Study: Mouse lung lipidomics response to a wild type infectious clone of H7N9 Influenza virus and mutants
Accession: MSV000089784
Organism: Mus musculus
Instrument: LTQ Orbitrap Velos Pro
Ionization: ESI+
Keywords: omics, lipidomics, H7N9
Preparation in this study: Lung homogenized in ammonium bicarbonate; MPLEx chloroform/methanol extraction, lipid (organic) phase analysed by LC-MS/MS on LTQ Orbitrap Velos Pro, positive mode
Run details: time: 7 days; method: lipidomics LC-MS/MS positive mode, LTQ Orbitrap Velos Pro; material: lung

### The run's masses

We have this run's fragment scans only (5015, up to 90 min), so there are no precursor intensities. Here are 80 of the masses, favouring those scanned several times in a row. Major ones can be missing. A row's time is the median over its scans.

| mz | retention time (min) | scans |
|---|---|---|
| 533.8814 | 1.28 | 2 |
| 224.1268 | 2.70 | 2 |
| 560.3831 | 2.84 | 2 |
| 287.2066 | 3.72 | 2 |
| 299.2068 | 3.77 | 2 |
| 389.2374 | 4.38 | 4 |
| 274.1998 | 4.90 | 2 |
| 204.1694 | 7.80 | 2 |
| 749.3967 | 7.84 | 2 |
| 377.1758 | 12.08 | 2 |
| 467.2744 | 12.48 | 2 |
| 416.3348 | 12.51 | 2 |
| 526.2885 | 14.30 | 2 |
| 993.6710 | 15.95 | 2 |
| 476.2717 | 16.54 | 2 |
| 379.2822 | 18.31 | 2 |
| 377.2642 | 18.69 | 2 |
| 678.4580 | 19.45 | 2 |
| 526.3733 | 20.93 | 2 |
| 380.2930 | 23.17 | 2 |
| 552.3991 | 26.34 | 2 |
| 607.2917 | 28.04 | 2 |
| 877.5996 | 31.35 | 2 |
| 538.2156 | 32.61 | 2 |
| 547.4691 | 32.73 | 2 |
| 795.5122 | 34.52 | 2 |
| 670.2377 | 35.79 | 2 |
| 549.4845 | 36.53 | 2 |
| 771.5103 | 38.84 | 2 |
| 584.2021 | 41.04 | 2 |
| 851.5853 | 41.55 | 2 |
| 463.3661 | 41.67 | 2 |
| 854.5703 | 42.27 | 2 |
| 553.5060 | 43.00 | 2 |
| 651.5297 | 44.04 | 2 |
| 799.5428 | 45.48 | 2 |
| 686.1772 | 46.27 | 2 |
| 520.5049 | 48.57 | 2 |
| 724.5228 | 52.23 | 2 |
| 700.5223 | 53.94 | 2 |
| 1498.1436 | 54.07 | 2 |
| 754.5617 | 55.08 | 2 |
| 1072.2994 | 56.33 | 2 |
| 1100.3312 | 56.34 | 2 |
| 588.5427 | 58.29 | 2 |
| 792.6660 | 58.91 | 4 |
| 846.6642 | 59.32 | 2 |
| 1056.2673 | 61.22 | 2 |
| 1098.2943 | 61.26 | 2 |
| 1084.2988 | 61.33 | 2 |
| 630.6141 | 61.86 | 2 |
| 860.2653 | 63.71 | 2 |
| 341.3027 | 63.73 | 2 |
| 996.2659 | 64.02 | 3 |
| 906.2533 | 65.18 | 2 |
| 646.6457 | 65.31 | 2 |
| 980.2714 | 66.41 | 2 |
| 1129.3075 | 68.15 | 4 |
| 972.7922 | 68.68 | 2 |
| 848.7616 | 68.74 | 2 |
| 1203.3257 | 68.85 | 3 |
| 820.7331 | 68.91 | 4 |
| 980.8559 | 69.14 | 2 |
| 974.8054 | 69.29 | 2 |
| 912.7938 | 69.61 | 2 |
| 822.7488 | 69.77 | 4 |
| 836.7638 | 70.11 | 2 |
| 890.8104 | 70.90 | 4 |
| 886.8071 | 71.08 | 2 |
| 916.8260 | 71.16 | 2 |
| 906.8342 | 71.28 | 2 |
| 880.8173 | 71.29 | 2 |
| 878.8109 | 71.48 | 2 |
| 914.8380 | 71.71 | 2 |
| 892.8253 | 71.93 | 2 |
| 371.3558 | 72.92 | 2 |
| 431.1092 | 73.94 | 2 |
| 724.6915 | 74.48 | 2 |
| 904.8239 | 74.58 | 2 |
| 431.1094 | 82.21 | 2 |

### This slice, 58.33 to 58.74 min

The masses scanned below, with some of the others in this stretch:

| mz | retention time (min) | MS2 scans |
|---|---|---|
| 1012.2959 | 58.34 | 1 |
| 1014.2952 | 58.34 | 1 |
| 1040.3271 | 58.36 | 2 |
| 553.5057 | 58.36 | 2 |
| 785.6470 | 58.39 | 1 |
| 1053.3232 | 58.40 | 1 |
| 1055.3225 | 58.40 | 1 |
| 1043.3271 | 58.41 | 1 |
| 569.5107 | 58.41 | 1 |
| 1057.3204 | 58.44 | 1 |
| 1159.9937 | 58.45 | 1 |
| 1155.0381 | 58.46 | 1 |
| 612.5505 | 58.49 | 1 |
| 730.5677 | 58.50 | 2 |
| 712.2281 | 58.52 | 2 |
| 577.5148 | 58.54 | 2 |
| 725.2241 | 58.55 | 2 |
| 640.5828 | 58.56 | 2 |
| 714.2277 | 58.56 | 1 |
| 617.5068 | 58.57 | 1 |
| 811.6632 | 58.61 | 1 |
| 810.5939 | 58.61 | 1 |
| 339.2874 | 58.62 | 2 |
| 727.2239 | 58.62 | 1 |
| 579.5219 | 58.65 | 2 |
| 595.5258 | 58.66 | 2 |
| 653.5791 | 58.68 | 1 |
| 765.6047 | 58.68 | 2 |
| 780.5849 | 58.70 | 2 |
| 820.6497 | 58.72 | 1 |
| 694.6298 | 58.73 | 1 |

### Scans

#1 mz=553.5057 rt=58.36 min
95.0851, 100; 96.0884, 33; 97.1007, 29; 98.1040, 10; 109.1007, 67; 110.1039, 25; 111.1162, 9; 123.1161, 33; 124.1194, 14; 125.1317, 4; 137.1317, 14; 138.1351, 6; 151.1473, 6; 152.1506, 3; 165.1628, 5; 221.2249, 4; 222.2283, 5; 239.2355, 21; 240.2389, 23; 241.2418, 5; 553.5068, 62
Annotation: Low-mass fragments fit 151.1473 C11H19+, 137.1317 C10H17+, 123.1161 C9H15+, 111.1162 C8H15+, 109.1007 C8H13+, 97.1007 C7H13+, 95.0851 C7H11+.

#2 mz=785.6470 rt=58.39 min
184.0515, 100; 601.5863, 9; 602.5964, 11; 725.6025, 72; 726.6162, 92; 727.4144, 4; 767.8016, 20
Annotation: Likely the lipid SM 40:2;O2 (C45H89N2O6P, [M+H]+).

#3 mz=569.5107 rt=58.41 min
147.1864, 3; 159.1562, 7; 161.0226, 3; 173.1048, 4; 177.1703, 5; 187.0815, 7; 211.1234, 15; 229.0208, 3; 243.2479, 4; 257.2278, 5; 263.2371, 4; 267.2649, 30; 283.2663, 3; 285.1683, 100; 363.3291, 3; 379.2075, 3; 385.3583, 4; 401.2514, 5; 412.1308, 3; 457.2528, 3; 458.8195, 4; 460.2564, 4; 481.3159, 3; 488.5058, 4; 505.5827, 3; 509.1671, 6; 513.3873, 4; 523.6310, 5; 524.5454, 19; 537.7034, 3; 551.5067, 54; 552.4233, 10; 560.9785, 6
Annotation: Tentative composition C35H69O5+.

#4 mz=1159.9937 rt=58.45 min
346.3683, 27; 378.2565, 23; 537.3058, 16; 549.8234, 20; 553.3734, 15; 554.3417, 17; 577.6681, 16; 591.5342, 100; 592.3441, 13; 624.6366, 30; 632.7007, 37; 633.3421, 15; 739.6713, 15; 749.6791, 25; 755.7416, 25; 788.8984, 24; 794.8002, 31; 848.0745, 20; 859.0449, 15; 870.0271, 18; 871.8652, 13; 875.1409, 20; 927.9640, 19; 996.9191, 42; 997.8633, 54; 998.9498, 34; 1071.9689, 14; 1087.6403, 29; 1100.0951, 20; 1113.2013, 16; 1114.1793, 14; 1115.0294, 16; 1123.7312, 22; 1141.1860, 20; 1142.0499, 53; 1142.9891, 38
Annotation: Tentative composition C70H136NaO10+. Another ion of the same compound would help confirm this.

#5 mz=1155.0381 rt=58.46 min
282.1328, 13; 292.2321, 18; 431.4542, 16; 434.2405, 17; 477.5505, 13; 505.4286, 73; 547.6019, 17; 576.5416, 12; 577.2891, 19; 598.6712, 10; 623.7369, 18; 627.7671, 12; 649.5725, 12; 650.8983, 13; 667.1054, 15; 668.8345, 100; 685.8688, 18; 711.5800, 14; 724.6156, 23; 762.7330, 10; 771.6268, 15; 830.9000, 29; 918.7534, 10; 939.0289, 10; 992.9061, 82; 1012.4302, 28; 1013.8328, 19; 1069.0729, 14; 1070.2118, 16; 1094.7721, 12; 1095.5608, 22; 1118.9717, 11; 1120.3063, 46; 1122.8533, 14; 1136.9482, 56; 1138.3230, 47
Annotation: Tentative composition C70H140NO10+. Another ion of the same compound would help confirm this.

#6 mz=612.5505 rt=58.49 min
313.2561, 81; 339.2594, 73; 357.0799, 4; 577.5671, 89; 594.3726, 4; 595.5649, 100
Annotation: Tentative composition C37H74NO5+. This scan alone may not settle the call. Some main peaks are unassigned, so the spectrum may be mixed.

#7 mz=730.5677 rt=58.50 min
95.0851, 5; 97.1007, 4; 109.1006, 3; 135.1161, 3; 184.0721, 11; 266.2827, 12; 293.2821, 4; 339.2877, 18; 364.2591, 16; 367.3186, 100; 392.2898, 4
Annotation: The ion is C41H81NO7P+. Likely class: Glycerophospholipids.
Peak formulas, by exact mass: 367.3186 = C23H43O3+; 364.2591 = C18H39NO4P+; 339.2877 = C21H39O3+; 293.2821 = C20H37O+; 266.2827 = C18H36N+; 184.0721 = C5H15NO4P+; 95.0851 = C7H11+

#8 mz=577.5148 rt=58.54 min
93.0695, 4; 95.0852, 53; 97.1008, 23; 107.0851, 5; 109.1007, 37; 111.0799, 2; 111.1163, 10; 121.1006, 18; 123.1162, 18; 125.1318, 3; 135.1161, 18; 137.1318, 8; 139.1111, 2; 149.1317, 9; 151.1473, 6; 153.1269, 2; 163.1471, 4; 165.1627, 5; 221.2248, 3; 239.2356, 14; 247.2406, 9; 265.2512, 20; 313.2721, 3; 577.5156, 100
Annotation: The ion is C37H69O4+.
Peak formulas, by exact mass: 577.5156 = precursor; 313.2721 = C19H37O3+; 265.2512 = C18H33O+; 247.2406 = C18H31+; 239.2356 = C16H31O+; 221.2248 = C16H29+; 165.1627 = C12H21+; 163.1471 = C12H19+; 151.1473 = C11H19+; 149.1317 = C11H17+; 139.1111 = C9H15O+; 137.1318 = C10H17+; 135.1161 = C10H15+; 125.1318 = C9H17+; 123.1162 = C9H15+; 121.1006 = C9H13+; 111.1163 = C8H15+; 111.0799 = C7H11O+; 109.1007 = C8H13+; 107.0851 = C8H11+; 97.1008 = C7H13+; 95.0852 = C7H11+; 93.0695 = C7H9+

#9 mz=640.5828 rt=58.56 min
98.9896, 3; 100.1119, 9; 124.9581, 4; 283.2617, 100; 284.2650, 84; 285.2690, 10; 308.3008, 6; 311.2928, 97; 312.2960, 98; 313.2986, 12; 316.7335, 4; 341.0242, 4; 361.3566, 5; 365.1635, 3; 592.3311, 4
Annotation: Tentative composition C39H78NO5+.
Peak formulas, by exact mass: 311.2928 = C20H39O2+; 283.2617 = C18H35O2+

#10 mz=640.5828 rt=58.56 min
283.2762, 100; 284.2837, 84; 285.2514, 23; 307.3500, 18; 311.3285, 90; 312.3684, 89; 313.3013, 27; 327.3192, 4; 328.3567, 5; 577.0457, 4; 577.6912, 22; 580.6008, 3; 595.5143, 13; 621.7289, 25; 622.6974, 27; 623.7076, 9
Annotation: Tentative composition C39H78NO5+. Some main peaks are unassigned, so the spectrum may be mixed.

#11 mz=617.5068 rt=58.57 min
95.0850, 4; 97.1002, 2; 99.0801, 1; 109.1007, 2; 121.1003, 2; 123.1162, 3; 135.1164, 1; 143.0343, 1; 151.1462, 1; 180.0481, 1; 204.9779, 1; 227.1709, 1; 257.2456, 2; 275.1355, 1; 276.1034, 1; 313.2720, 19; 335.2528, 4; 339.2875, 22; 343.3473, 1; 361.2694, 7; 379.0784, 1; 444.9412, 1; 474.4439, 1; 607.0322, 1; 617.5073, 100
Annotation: Tentative composition C37H70NaO5+.
Peak formulas, by exact mass: 617.5073 = precursor; 361.2694 = C21H38NaO3+; 339.2875 = C21H39O3+; 335.2528 = C19H36NaO3+; 313.2720 = C19H37O3+; 257.2456 = C16H33O2+; 135.1164 = C10H15+; 123.1162 = C9H15+; 121.1003 = C9H13+; 109.1007 = C8H13+; 97.1002 = C7H13+; 95.0850 = C7H11+

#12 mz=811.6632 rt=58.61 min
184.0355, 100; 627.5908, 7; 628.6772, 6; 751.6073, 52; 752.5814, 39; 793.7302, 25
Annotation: Likely the lipid SM 42:3;O2 (C47H91N2O6P, [M+H]+). Another ion of the same compound would help confirm this.
Peak formulas, by exact mass: 751.6073 = C44H84N2O5P+ (C3H8O lost); 184.0355 = C4H11NO5P+

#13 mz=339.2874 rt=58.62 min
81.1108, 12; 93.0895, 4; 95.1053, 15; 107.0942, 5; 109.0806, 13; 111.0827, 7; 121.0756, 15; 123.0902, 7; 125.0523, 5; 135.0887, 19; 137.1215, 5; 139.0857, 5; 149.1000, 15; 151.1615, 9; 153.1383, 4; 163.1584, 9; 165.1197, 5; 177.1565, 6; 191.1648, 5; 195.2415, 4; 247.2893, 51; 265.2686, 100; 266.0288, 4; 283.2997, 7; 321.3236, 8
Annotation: The ion is C21H39O3+. This scan alone may not settle the call. Some main peaks are unassigned, so the spectrum may be mixed.

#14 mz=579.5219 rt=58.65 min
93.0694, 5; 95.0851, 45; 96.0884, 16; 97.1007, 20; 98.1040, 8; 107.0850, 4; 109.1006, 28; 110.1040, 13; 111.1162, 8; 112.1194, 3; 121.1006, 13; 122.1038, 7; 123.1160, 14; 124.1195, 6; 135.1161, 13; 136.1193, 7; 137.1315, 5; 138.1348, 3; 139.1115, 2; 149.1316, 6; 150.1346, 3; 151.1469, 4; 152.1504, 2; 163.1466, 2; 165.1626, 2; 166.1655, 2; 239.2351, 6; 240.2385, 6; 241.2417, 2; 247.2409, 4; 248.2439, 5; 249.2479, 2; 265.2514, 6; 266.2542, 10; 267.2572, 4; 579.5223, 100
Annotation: Low-mass fragments fit 165.1626 C12H21+, 151.1469 C11H19+, 149.1316 C11H17+, 137.1315 C10H17+, 135.1161 C10H15+, 123.1160 C9H15+, 121.1006 C9H13+, 111.1162 C8H15+, 109.1006 C8H13+, 107.0850 C8H11+, 97.1007 C7H13+, 95.0851 C7H11+, 93.0694 C7H9+.

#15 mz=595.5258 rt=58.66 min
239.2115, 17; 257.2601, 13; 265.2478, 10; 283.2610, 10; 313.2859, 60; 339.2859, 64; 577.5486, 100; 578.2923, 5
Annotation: Tentative composition C37H71O5+. Some main peaks are unassigned, so the spectrum may be mixed.

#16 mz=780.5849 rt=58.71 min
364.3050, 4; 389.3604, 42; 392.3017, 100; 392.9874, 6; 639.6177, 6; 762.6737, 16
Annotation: The ion is C45H83NO7P+. This scan alone may not settle the call.
Peak formulas, by exact mass: 389.3604 = C23H49O4+

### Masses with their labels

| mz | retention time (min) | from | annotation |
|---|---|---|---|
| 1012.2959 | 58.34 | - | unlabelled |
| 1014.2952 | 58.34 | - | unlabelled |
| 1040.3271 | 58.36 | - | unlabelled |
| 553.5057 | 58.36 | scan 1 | unlabelled |
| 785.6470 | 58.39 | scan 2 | likely SM 40:2;O2, C45H89N2O6P [M+H]+ |
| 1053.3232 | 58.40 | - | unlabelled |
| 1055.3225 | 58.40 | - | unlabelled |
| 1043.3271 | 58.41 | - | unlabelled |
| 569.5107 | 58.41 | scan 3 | tentatively C35H69O5+ |
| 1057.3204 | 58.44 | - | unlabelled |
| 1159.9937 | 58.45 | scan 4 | tentatively C70H136NaO10+ |
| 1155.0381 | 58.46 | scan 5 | tentatively C70H140NO10+ |
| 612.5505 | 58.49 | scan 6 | tentatively C37H74NO5+ (the spectrum may be mixed) |
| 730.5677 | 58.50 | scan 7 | C41H81NO7P+ |
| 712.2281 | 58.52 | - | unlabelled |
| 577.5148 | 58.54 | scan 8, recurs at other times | C37H69O4+ (perhaps background, or a peak's tail) |
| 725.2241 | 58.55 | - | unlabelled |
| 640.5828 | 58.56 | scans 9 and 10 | tentatively C39H78NO5+ |
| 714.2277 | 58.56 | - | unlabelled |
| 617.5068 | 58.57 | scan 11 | tentatively C37H70NaO5+ |
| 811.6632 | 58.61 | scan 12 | likely SM 42:3;O2, C47H91N2O6P [M+H]+ |
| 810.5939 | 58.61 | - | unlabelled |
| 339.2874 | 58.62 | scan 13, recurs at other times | probably C21H39O3+ (the spectrum may be mixed) (perhaps background, or a peak's tail) |
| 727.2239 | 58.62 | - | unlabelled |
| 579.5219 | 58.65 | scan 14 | unlabelled |
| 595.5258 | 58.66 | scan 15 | tentatively C37H71O5+ (the spectrum may be mixed) |
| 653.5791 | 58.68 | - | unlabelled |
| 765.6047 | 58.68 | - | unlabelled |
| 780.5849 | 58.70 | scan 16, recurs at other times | probably C45H83NO7P+ (perhaps background, or a peak's tail) |
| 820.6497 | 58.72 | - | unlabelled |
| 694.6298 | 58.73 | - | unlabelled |